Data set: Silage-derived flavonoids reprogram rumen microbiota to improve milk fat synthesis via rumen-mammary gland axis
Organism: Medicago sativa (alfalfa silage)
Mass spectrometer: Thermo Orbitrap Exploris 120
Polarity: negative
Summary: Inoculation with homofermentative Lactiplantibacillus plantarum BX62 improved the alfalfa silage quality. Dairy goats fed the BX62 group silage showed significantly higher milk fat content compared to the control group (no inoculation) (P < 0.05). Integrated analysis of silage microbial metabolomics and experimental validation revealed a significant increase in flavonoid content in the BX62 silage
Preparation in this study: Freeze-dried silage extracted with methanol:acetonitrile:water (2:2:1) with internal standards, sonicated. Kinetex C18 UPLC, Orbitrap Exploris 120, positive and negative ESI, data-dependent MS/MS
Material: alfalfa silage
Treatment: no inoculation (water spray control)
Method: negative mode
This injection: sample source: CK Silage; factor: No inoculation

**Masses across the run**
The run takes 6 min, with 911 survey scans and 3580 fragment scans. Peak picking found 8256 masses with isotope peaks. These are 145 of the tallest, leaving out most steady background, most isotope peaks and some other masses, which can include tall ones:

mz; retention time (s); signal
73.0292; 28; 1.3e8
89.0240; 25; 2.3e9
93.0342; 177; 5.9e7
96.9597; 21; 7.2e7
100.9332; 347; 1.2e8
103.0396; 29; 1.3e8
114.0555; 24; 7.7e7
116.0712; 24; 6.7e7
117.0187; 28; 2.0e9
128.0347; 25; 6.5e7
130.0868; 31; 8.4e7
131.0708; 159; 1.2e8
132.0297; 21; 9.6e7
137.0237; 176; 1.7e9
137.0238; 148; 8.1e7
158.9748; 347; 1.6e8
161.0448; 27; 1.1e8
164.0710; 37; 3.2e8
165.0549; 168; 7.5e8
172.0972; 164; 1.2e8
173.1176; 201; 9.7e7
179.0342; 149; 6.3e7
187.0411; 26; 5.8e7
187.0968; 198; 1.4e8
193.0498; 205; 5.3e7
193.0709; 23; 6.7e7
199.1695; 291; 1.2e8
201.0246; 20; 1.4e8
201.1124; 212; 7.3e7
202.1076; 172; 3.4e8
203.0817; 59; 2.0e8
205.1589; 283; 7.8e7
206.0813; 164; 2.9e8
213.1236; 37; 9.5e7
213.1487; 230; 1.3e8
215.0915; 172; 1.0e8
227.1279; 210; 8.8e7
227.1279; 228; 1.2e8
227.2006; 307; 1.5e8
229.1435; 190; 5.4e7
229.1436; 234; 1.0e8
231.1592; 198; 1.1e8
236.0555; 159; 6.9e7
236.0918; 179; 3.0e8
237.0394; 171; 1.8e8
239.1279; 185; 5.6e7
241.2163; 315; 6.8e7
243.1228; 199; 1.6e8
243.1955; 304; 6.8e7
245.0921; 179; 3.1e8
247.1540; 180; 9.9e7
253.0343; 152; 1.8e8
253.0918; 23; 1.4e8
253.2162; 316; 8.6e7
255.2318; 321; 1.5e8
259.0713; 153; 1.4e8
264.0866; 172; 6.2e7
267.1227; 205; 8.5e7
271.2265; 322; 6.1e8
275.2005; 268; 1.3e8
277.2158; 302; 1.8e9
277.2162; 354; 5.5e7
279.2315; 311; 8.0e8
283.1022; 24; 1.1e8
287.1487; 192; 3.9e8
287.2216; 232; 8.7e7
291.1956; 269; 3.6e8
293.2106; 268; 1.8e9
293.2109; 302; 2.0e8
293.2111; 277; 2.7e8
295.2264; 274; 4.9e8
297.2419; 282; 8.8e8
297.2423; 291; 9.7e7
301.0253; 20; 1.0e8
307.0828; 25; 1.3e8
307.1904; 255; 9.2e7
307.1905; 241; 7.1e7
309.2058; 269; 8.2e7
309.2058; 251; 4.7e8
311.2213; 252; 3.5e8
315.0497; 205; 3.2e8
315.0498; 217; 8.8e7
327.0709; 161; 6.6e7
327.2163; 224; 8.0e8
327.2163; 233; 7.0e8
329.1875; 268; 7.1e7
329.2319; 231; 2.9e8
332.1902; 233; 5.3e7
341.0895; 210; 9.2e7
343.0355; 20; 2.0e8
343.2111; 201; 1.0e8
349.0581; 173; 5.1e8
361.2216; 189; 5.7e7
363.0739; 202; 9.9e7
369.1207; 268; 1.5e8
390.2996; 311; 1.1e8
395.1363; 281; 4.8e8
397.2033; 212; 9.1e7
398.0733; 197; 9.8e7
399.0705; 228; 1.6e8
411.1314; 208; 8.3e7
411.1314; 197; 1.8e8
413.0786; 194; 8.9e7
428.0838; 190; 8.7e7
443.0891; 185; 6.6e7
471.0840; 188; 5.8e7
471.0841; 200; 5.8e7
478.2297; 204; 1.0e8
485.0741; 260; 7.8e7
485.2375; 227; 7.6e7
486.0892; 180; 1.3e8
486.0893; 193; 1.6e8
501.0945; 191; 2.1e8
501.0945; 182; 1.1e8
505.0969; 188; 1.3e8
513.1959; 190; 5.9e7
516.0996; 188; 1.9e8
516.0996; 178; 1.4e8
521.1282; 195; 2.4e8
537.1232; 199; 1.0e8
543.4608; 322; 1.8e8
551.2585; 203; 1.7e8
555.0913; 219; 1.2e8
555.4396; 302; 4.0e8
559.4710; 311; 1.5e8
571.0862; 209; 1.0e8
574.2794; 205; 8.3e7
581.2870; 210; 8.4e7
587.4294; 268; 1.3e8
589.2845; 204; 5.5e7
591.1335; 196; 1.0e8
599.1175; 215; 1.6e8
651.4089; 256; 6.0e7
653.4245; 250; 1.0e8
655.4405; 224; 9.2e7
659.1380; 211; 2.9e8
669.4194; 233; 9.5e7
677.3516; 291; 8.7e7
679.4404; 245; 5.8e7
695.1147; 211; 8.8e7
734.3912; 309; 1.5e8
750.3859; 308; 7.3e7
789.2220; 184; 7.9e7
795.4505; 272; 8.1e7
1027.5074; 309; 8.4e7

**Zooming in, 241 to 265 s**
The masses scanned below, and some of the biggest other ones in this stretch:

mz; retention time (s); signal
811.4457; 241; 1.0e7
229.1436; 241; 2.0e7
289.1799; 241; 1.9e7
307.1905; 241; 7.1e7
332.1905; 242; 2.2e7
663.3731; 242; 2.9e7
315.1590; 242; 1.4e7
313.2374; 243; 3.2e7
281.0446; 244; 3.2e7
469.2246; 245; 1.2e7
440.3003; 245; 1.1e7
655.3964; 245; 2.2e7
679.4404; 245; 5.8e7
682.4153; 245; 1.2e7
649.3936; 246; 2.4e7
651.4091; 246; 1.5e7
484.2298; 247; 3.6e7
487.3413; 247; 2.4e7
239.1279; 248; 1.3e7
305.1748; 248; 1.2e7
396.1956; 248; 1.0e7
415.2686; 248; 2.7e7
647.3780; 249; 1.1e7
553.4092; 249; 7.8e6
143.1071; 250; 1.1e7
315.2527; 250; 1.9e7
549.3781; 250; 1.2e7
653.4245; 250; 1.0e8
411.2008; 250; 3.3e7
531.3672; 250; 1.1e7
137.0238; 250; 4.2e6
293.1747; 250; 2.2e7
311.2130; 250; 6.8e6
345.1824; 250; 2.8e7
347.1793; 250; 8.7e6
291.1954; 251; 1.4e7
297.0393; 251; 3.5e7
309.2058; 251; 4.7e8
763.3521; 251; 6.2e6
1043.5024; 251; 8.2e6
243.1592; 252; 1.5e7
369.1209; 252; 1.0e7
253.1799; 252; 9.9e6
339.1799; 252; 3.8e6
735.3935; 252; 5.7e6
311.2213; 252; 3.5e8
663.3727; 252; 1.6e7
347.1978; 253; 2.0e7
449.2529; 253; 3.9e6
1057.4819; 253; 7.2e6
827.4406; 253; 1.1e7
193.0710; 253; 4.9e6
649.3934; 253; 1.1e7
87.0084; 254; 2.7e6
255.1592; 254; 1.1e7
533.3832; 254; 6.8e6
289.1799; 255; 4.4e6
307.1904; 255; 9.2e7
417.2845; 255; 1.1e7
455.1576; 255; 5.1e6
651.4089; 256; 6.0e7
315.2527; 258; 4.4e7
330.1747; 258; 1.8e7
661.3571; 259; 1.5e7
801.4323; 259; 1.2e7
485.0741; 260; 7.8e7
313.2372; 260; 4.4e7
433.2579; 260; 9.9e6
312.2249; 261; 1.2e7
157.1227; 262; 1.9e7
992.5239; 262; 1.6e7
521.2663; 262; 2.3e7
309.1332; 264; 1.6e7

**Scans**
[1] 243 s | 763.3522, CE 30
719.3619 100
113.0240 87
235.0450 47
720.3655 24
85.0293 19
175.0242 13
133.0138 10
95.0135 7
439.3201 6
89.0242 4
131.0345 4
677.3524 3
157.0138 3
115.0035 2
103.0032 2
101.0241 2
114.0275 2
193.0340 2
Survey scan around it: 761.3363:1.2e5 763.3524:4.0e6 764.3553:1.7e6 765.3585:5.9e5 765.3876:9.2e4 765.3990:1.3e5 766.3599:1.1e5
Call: Likely formula C39H56O15 ([M-H]-, ion C39H55O15-). Confidence 0.95.
Peak formulas, by exact mass:
719.3619 C38H55O13- (CO2 lost)
439.3201 C29H43O3-
235.0450 C8H11O8-
175.0242 C6H7O6-
133.0138 C4H5O5-
113.0240 C5H5O3-
95.0135 C5H3O2-
85.0293 C4H5O2-

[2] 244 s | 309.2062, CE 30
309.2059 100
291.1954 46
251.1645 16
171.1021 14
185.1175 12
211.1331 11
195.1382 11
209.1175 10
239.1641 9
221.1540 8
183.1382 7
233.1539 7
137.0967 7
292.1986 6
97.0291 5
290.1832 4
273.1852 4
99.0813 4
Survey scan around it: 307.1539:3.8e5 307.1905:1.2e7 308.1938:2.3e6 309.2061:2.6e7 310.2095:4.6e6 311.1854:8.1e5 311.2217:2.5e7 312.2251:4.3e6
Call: The ion is C18H29O4-. Confidence 1.00.
Peak formulas, by exact mass:
309.2059 C18H29O4- (precursor)
291.1954 C18H27O3- (H2O lost)
273.1852 C18H25O2- (2 H2O lost)
251.1645 C15H23O3- (C3H6O lost)
239.1641 C14H23O3- (C4H6O lost)
233.1539 C15H21O2- (C3H8O2 lost)
221.1540 C14H21O2- (C4H8O2 lost)
211.1331 C12H19O3- (C6H10O lost)
209.1175 C12H17O3- (C6H12O lost)
195.1382 C12H19O2- (C6H10O2 lost)
185.1175 C10H17O3- (C8H12O lost)
183.1382 C11H19O2- (C7H10O2 lost)
171.1021 C9H15O3- (C9H14O lost)
137.0967 C9H13O- (C9H16O3 lost)
99.0813 C6H11O-
97.0291 C5H5O2-

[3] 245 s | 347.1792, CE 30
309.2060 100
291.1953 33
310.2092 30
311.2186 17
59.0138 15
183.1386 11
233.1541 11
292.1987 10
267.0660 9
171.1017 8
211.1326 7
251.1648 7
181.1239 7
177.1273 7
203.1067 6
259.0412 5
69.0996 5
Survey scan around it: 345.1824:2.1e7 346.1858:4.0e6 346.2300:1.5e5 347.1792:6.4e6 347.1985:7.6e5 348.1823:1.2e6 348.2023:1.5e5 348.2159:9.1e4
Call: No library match. No confident formula. By mass alone: 59.0138 C2H3O2-.

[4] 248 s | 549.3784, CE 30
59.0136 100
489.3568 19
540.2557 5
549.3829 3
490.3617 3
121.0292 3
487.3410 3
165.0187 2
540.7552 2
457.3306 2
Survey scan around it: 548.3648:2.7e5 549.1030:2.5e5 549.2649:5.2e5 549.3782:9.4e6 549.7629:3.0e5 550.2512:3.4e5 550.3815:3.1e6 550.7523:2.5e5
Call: Best ion formula, uncertain: C32H53O7-. This ion alone may not settle the call. Confidence 0.54.
Peak formulas, by exact mass:
549.3829 C32H53O7- (precursor)
489.3568 C30H49O5- (C2H4O2 lost)
59.0136 C2H3O2-

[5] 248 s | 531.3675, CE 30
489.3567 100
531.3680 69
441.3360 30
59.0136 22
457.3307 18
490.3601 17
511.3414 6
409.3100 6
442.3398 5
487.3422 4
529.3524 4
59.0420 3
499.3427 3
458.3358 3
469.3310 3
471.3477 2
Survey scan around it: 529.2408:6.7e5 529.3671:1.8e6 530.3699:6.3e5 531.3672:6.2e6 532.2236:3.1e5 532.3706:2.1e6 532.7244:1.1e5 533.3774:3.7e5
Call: The ion is C32H51O6-. Confidence 0.99.
Peak formulas, by exact mass:
531.3680 C32H51O6- (precursor)
489.3567 C30H49O5- (C2H2O lost)
487.3422 C30H47O5- (C2H4O lost)
457.3307 C29H45O4- (C3H6O2 lost)
441.3360 C29H45O3- (C3H6O3 lost)
409.3100 C28H41O2- (C4H10O4 lost)
59.0136 C2H3O2-

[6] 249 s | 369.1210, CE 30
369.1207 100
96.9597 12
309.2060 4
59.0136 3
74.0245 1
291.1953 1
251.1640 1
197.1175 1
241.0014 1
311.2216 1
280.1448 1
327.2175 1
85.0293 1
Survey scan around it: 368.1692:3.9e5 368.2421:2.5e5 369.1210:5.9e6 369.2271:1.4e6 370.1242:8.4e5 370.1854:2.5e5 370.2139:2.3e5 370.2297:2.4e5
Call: Likely formula C14H26O9S ([M-H]-, ion C14H25O9S-). Confidence 0.97.
Peak formulas, by exact mass:
369.1207 C14H25O9S- (precursor)
241.0014 C6H9O8S- (C8H16O lost)
197.1175 C11H17O3- (C3H8O6S lost)
96.9597 HO4S-
85.0293 C4H5O2-
59.0136 C2H3O2-
Structure candidates for C14H26O9S [M-H]-, most likely first:
C=CC(CCCCC)OC1OC(CO)C(O)C(OS(=O)(=O)O)C1O (in silico): 9%
C=CC(CCCCC)OC1OC(COS(=O)(=O)O)C(O)C(O)C1O: 6%
C=CCCCCCCOC1OC(COS(=O)(=O)O)C(O)C(O)C1O: 4%
C=CC(CCCCC)OC1OC(CO)C(O)C(O)C1OS(=O)(=O)O (in silico): 3%
something else: 78%

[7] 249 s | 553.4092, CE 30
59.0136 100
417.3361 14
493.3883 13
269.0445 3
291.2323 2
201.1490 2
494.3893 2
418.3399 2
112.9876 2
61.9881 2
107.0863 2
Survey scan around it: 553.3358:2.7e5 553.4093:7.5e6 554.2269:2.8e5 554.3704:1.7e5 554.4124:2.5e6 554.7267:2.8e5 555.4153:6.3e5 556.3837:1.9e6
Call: Best ion formula, uncertain: C32H57O7-. Confidence 0.66.
Peak formulas, by exact mass:
493.3883 C30H53O5- (C2H4O2 lost)
417.3361 C27H45O3- (C5H12O4 lost)
59.0136 C2H3O2-

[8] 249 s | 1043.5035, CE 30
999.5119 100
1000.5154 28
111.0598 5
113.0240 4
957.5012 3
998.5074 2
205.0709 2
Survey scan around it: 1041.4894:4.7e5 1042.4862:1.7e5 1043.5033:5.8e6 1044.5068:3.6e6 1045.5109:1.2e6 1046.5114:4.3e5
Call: Likely formula C51H80O22 ([M-H]-, ion C51H79O22-). Confidence 0.99.
Peak formulas, by exact mass:
999.5119 C50H79O20- (CO2 lost)

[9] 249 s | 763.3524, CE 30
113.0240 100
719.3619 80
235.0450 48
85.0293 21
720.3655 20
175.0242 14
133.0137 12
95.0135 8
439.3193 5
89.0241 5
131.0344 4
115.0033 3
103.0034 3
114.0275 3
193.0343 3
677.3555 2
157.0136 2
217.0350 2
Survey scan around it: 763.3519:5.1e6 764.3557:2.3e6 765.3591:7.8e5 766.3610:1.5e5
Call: Likely formula C39H56O15 ([M-H]-, ion C39H55O15-). Confidence 0.95.
Peak formulas, by exact mass:
719.3619 C38H55O13- (CO2 lost)
439.3193 C29H43O3-
235.0450 C8H11O8-
175.0242 C6H7O6-
133.0137 C4H5O5-
131.0344 C5H7O4-
113.0240 C5H5O3-
95.0135 C5H3O2-
89.0241 C3H5O3-
85.0293 C4H5O2-

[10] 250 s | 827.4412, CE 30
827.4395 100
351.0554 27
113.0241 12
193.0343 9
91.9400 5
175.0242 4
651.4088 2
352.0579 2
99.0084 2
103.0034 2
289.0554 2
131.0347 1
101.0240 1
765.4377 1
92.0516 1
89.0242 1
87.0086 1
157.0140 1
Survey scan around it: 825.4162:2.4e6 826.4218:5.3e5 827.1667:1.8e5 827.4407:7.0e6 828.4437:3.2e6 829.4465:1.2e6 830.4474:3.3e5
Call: Likely formula C42H68O16 ([M-H]-, ion C42H67O16-). Confidence 0.92.
Peak formulas, by exact mass:
827.4395 C42H67O16- (precursor)
651.4088 C36H59O10- (C6H8O6 lost)
351.0554 C12H15O12-
289.0554 C11H13O9-
193.0343 C6H9O7-
175.0242 C6H7O6-
131.0347 C5H7O4-
113.0241 C5H5O3-
103.0034 C3H3O4-
101.0240 C4H5O3-
99.0084 C4H3O3-
89.0242 C3H5O3-

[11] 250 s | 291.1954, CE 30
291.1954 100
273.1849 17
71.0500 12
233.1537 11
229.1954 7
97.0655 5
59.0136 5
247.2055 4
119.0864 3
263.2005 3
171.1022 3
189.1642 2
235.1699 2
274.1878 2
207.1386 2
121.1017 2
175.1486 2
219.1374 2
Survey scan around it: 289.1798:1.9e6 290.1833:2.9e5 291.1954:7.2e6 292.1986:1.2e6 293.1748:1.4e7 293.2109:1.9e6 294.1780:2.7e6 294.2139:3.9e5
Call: Comes out with scan 2, and the two masses fit one molecule, C18H30O4, as [M-H]- there and [M-H-H2O]- here. The ion is then C18H27O3-.
Peak formulas, by exact mass:
291.1954 C18H27O3- (precursor)
273.1849 C18H25O2- (H2O lost)
247.2055 C17H27O- (CO2 lost)
235.1699 C15H23O2- (C3H4O lost)
233.1537 C15H21O2- (C3H6O lost)
229.1954 C17H25- (CH2O3 lost)
219.1374 C14H19O2- (C4H8O lost)
207.1386 C13H19O2- (C5H8O lost)
189.1642 C14H21- (C4H6O3 lost)
175.1486 C13H19- (C5H8O3 lost)
121.1017 C9H13- (C9H14O3 lost)
119.0864 C9H11- (C9H16O3 lost)
97.0655 C6H9O- (C12H18O2 lost)
71.0500 C4H7O-
59.0136 C2H3O2-

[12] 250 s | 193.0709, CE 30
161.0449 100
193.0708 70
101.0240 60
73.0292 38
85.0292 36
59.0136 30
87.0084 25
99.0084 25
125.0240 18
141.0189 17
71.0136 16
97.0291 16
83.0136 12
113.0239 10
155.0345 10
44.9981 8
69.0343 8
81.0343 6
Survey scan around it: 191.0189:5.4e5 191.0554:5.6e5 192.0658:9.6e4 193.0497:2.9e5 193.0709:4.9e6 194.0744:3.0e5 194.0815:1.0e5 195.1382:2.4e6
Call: Tentative: Quebrachitol (C7H14O6, [M-H]-), COC1C(O)C(O)C(O)C(O)C1O, or a close isomer.
Peak formulas, by exact mass:
193.0708 C7H13O6- (precursor)
161.0449 C6H9O5- (CH4O lost)
141.0189 C6H5O4-
125.0240 C6H5O3-
113.0239 C5H5O3-
101.0240 C4H5O3- (C3H8O3 lost)
99.0084 C4H3O3-
97.0291 C5H5O2-
87.0084 C3H3O3- (C4H10O3 lost)
85.0292 C4H5O2- (C3H8O4 lost)
83.0136 C4H3O2-
81.0343 C5H5O-
73.0292 C3H5O2- (C4H8O4 lost)
71.0136 C3H3O2- (C4H10O4 lost)
69.0343 C4H5O- (C3H8O5 lost)
59.0136 C2H3O2- (C5H10O4 lost)

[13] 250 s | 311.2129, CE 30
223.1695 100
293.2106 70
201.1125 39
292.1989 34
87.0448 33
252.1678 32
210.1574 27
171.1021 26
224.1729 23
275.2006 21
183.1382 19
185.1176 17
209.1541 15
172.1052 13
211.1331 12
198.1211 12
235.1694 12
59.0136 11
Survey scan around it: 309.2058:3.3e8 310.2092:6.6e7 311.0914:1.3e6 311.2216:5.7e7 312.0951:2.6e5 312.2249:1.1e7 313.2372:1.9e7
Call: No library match. No confident formula. By mass alone: 87.0448 C4H7O2-, 59.0136 C2H3O2-. The spectrum may be mixed.

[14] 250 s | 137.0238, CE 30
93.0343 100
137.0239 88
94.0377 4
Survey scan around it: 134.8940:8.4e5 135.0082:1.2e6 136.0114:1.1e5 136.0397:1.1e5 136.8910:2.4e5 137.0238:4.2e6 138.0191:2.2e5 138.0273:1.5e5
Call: Likely formula C7H6O3 ([M-H]-, ion C7H5O3-). Confidence 0.99.
Peak formulas, by exact mass:
137.0239 C7H5O3- (precursor)
93.0343 C6H5O- (CO2 lost)
Structure candidates for C7H6O3 [M-H]-, most likely first:
4-Hydroxybenzoic acid, O=C(O)c1ccc(O)cc1: 12%
Salicylic acid, O=C(O)c1ccccc1O: 12%
3-oxocyclohexa-1,4-diene-1-carboxylic acid, O=C1C=CCC(C(=O)O)=C1: 3%
something else: 73%

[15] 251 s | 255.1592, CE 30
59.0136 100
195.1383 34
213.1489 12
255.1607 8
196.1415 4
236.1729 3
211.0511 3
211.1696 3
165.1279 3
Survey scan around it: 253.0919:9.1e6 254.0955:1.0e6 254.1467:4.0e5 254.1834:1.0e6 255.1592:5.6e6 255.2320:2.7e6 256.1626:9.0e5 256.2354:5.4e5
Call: The ion is C14H23O4-. Confidence 1.00.
Peak formulas, by exact mass:
255.1607 C14H23O4- (precursor)
213.1489 C12H21O3- (C2H2O lost)
195.1383 C12H19O2- (C2H4O2 lost)
59.0136 C2H3O2- (C12H20O2 lost)

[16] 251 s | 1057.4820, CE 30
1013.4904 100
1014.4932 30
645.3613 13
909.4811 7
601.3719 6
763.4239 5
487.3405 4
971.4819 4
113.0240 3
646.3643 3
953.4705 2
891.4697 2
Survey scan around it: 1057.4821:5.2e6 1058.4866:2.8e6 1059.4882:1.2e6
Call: The ion is C51H77O23-. Confidence 0.98.
Peak formulas, by exact mass:
1013.4904 C50H77O21- (CO2 lost)
909.4811 C47H73O17- (C4H4O6 lost)
763.4239 C41H63O13-
645.3613 C36H53O10-
601.3719 C35H53O8-
487.3405 C30H47O5-

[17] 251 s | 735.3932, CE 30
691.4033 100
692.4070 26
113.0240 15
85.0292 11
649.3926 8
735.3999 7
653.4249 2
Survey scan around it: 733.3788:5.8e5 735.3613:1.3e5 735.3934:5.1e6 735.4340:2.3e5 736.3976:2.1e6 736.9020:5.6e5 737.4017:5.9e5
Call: Likely formula C39H60O13 ([M-H]-, ion C39H59O13-). Confidence 0.85.
Peak formulas, by exact mass:
735.3999 C39H59O13- (precursor)
691.4033 C38H59O11- (CO2 lost)
649.3926 C36H57O10- (C3H2O3 lost)
113.0240 C5H5O3-
85.0292 C4H5O2-

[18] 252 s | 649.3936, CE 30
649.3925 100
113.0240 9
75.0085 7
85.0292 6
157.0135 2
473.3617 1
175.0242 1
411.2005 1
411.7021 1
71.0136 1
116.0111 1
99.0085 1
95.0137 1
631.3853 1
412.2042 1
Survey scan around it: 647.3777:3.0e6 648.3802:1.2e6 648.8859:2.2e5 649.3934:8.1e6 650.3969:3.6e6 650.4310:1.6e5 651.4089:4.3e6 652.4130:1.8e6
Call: The ion is C36H57O10-. Confidence 0.98.
Peak formulas, by exact mass:
649.3925 C36H57O10- (precursor)
473.3617 C30H49O4- (C6H8O6 lost)
411.2005 C21H31O8-
175.0242 C6H7O6-
157.0135 C6H5O5-
113.0240 C5H5O3-
99.0085 C4H3O3-
95.0137 C5H3O2-
85.0292 C4H5O2-
75.0085 C2H3O3-
71.0136 C3H3O2-

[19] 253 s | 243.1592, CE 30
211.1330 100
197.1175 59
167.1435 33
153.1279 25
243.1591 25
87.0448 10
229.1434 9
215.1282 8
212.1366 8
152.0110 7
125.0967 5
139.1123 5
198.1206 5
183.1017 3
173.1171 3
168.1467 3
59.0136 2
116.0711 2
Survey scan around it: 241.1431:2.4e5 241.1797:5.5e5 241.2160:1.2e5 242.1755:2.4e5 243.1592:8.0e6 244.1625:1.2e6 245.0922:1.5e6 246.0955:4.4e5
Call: The ion is C13H23O4-. Confidence 1.00.
Peak formulas, by exact mass:
243.1591 C13H23O4- (precursor)
229.1434 C12H21O4- (CH2 lost)
215.1282 C11H19O4- (C2H4 lost)
211.1330 C12H19O3- (CH4O lost)
197.1175 C11H17O3- (C2H6O lost)
167.1435 C11H19O- (C2H4O3 lost)
153.1279 C10H17O- (C3H6O3 lost)
139.1123 C9H15O- (C4H8O3 lost)
125.0967 C8H13O- (C5H10O3 lost)
87.0448 C4H7O2- (C9H16O2 lost)

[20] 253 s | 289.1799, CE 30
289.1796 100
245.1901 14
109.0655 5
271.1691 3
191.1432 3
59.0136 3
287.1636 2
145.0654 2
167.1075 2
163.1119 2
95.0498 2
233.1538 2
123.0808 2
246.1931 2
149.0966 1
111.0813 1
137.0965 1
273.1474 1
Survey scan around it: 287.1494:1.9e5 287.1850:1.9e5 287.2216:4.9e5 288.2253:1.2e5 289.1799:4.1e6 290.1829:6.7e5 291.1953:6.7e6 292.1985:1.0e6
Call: The ion is C18H25O3-. Confidence 1.00.
Peak formulas, by exact mass:
289.1796 C18H25O3- (precursor)
271.1691 C18H23O2- (H2O lost)
245.1901 C17H25O- (CO2 lost)
233.1538 C15H21O2- (C3H4O lost)
191.1432 C13H19O- (C5H6O2 lost)
167.1075 C10H15O2- (C8H10O lost)
163.1119 C11H15O- (C7H10O2 lost)
149.0966 C10H13O- (C8H12O2 lost)
145.0654 C10H9O- (C8H16O2 lost)
137.0965 C9H13O- (C9H12O2 lost)
123.0808 C8H11O- (C10H14O2 lost)
111.0813 C7H11O- (C11H14O2 lost)
109.0655 C7H9O- (C11H16O2 lost)
95.0498 C6H7O- (C12H18O2 lost)
59.0136 C2H3O2-

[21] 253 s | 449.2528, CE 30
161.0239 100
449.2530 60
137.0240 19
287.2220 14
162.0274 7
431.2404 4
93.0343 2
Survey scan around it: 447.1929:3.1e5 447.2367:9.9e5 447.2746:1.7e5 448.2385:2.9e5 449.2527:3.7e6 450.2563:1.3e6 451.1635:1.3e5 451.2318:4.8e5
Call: Likely formula C25H38O7 ([M-H]-, ion C25H37O7-). Confidence 0.97.
Peak formulas, by exact mass:
449.2530 C25H37O7- (precursor)
287.2220 C16H31O4- (C9H6O3 lost)
161.0239 C9H5O3-
137.0240 C7H5O3-

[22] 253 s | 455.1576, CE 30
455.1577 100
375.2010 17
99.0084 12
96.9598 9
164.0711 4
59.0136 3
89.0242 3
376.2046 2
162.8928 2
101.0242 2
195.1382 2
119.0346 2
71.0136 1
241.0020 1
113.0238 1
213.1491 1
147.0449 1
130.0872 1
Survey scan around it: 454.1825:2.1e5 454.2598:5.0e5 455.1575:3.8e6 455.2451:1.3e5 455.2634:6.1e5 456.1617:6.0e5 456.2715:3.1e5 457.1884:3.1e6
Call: Likely formula C18H32O11S ([M-H]-, ion C18H31O11S-). Confidence 0.99.
Peak formulas, by exact mass:
455.1577 C18H31O11S- (precursor)
375.2010 C18H31O8- (SO3 lost)
241.0020 C6H9O8S-
213.1491 C12H21O3-
195.1382 C12H19O2-
147.0449 C9H7O2-
119.0346 C4H7O4-
113.0238 C5H5O3-
101.0242 C4H5O3-
99.0084 C4H3O3-
96.9598 HO4S-
89.0242 C3H5O3-
71.0136 C3H3O2-
59.0136 C2H3O2-

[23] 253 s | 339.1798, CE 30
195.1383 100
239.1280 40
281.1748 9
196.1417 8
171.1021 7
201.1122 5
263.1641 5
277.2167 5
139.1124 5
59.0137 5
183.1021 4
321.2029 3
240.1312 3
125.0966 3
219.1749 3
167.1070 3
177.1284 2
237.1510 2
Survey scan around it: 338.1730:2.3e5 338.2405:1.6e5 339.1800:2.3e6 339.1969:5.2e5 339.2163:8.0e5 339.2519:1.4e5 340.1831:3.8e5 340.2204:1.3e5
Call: The ion is C18H27O6-. Confidence 0.99.
Peak formulas, by exact mass:
281.1748 C16H25O4- (C2H2O2 lost)
263.1641 C16H23O3- (C2H4O3 lost)
239.1280 C13H19O4- (C5H8O2 lost)
201.1122 C10H17O4- (C8H10O2 lost)
195.1383 C12H19O2- (C6H8O4 lost)
171.1021 C9H15O3- (C9H12O3 lost)
139.1124 C9H15O-
59.0137 C2H3O2-

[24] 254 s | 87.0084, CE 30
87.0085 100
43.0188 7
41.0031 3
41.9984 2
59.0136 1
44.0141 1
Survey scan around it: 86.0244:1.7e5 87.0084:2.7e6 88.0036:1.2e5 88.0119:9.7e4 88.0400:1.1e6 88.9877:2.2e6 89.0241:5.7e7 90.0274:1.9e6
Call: The ion is C3H3O3-. Confidence 1.00.
Peak formulas, by exact mass:
87.0085 C3H3O3- (precursor)
59.0136 C2H3O2- (CO lost)
43.0188 C2H3O- (CO2 lost)
41.0031 C2HO- (CH2O2 lost)

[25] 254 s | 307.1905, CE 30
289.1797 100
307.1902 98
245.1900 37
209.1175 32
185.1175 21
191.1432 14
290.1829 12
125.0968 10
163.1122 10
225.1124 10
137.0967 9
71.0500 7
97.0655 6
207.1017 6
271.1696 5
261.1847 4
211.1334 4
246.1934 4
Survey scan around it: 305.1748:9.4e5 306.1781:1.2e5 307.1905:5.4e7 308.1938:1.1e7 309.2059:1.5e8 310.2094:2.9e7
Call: The ion is C18H27O4-. Confidence 1.00.
Peak formulas, by exact mass:
307.1902 C18H27O4- (precursor)
289.1797 C18H25O3- (H2O lost)
271.1696 C18H23O2- (2 H2O lost)
261.1847 C17H25O2- (CH2O2 lost)
245.1900 C17H25O- (CH2O3 lost)
225.1124 C12H17O4- (C6H10 lost)
211.1334 C12H19O3- (C6H8O lost)
209.1175 C12H17O3- (C6H10O lost)
207.1017 C12H15O3- (C6H12O lost)
191.1432 C13H19O- (C5H8O3 lost)
185.1175 C10H17O3- (C8H10O lost)
163.1122 C11H15O- (C7H12O3 lost)
137.0967 C9H13O- (C9H14O3 lost)
125.0968 C8H13O- (C10H14O3 lost)
97.0655 C6H9O-
71.0500 C4H7O-

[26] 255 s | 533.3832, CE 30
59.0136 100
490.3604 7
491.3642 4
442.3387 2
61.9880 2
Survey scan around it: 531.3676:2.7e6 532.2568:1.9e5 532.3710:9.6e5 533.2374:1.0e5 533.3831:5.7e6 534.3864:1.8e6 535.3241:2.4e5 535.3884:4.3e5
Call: The ion is C32H53O6-. Confidence 0.99.
Peak formulas, by exact mass:
59.0136 C2H3O2-

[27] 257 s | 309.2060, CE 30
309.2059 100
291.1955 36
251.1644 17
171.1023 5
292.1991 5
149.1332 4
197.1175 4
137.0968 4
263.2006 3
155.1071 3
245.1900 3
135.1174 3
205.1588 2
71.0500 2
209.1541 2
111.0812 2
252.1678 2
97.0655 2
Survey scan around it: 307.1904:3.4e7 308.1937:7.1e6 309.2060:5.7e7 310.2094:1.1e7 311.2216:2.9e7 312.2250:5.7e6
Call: The ion is C18H29O4-. Confidence 1.00.
Peak formulas, by exact mass:
309.2059 C18H29O4- (precursor)
291.1955 C18H27O3- (H2O lost)
263.2006 C17H27O2- (CH2O2 lost)
251.1644 C15H23O3- (C3H6O lost)
245.1900 C17H25O- (CH2O2 + H2O lost)
209.1541 C13H21O2- (C5H8O2 lost)
205.1588 C14H21O- (C4H8O3 lost)
197.1175 C11H17O3- (C7H12O lost)
171.1023 C9H15O3- (C9H14O lost)
155.1071 C9H15O2- (C9H14O2 lost)
149.1332 C11H17- (C7H12O4 lost)
137.0968 C9H13O- (C9H16O3 lost)
135.1174 C10H15- (C8H14O4 lost)
111.0812 C7H11O- (C11H18O3 lost)
97.0655 C6H9O-
71.0500 C4H7O-

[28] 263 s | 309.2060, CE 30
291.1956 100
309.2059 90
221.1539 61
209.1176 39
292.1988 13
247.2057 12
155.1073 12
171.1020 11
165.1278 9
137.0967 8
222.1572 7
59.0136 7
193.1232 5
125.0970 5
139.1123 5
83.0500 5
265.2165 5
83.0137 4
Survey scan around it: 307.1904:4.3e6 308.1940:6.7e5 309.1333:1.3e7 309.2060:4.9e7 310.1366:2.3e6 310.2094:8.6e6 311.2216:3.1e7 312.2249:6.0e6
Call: The ion is C18H29O4-. Confidence 1.00.
Peak formulas, by exact mass:
309.2059 C18H29O4- (precursor)
291.1956 C18H27O3- (H2O lost)
265.2165 C17H29O2- (CO2 lost)
247.2057 C17H27O- (CH2O3 lost)
221.1539 C14H21O2- (C4H8O2 lost)
209.1176 C12H17O3- (C6H12O lost)
193.1232 C12H17O2- (C6H12O2 lost)
171.1020 C9H15O3- (C9H14O lost)
165.1278 C11H17O- (C7H12O3 lost)
155.1073 C9H15O2- (C9H14O2 lost)
139.1123 C9H15O- (C9H14O3 lost)
137.0967 C9H13O- (C9H16O3 lost)
125.0970 C8H13O- (C10H16O3 lost)
83.0500 C5H7O-
83.0137 C4H3O2-
59.0136 C2H3O2-

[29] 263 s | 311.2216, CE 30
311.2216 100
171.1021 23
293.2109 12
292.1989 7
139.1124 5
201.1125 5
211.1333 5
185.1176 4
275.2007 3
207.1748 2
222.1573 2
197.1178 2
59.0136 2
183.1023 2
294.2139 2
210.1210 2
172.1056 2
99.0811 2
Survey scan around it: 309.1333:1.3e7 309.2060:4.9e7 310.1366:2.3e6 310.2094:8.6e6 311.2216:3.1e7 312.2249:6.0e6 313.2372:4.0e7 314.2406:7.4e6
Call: The ion is C18H31O4-. Confidence 1.00.
Peak formulas, by exact mass:
311.2216 C18H31O4- (precursor)
293.2109 C18H29O3- (H2O lost)
275.2007 C18H27O2- (2 H2O lost)
211.1333 C12H19O3- (C6H12O lost)
207.1748 C14H23O- (C4H8O3 lost)
201.1125 C10H17O4- (C8H14 lost)
197.1178 C11H17O3- (C7H14O lost)
185.1176 C10H17O3- (C8H14O lost)
183.1023 C10H15O3- (C8H16O lost)
171.1021 C9H15O3- (C9H16O lost)
139.1124 C9H15O- (C9H16O3 lost)
99.0811 C6H11O-
59.0136 C2H3O2-

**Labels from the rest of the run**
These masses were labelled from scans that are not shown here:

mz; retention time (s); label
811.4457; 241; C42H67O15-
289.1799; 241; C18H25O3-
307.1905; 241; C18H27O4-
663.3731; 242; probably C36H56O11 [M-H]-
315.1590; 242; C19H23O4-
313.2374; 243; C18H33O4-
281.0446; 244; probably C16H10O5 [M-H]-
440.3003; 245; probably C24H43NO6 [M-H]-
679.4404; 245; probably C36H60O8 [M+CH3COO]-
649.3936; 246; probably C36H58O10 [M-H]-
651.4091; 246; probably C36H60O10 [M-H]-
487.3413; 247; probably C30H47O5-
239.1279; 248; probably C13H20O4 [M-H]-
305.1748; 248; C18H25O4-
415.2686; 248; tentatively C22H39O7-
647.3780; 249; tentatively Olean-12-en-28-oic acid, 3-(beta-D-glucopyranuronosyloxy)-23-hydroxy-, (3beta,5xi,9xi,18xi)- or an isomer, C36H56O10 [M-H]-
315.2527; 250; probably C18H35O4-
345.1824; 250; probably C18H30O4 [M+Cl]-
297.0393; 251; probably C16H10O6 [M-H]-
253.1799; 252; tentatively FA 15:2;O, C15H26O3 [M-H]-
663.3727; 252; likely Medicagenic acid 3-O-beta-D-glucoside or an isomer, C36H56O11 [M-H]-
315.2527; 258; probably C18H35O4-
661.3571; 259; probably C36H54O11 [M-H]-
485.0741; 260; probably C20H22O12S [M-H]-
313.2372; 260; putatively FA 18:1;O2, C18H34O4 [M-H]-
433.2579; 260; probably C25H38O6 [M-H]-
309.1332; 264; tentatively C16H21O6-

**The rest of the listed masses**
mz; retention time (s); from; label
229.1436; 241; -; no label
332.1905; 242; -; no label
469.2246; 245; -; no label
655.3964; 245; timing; probably [M+Cl]- of the molecule that gives 679.4404 (C36H60O8)
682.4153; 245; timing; probably [M+NO3]- of the molecule that gives 679.4404 (C36H60O8)
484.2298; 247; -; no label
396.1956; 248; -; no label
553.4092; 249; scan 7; tentatively C32H57O7-
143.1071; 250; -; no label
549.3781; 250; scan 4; tentatively C32H53O7-
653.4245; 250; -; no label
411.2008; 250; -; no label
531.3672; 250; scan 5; C32H51O6-
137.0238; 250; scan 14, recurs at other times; probably C7H6O3 [M-H]- (perhaps background, or a peak's tail)
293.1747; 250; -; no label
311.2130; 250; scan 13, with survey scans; probably an isotope peak of 309.2058
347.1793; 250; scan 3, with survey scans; probably an isotope peak of 345.1824
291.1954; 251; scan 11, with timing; probably [M-H-H2O]- of the molecule that gives 345.1824 (C18H30O4)
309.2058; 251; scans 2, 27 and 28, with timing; probably [M-H]- of the molecule that gives 345.1824 (C18H30O4)
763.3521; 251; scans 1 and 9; probably C39H56O15 [M-H]-
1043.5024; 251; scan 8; probably C51H80O22 [M-H]-
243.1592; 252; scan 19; C13H23O4-
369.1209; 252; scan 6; probably C14H26O9S [M-H]-
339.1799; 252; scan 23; C18H27O6-
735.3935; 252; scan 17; probably C39H60O13 [M-H]-
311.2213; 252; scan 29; C18H31O4-
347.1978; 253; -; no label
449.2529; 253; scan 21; probably C25H38O7 [M-H]-
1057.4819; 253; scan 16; C51H77O23-
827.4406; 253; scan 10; probably C42H68O16 [M-H]-
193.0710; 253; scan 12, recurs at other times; tentatively Quebrachitol or an isomer, C7H14O6 [M-H]- (perhaps background, or a peak's tail)
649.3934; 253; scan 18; C36H57O10-
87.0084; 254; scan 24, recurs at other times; C3H3O3- (perhaps background, or a peak's tail)
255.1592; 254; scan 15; C14H23O4-
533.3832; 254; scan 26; C32H53O6-
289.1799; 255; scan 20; C18H25O3-
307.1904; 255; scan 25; C18H27O4-
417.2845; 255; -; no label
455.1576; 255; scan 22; probably C18H32O11S [M-H]-
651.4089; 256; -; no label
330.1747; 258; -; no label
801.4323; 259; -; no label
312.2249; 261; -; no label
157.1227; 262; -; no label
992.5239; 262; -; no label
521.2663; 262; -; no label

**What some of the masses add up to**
- At 245 s, 3 masses probably come from one molecule, C36H60O8: 679.4404 [M+CH3COO]-, 655.3964 [M+Cl]- and 682.4153 [M+NO3]-.
- At 250 s, 3 masses probably come from one molecule, C18H30O4: 345.1824 [M+Cl]-, 309.2058 [M-H]- and 291.1954 [M-H-H2O]-.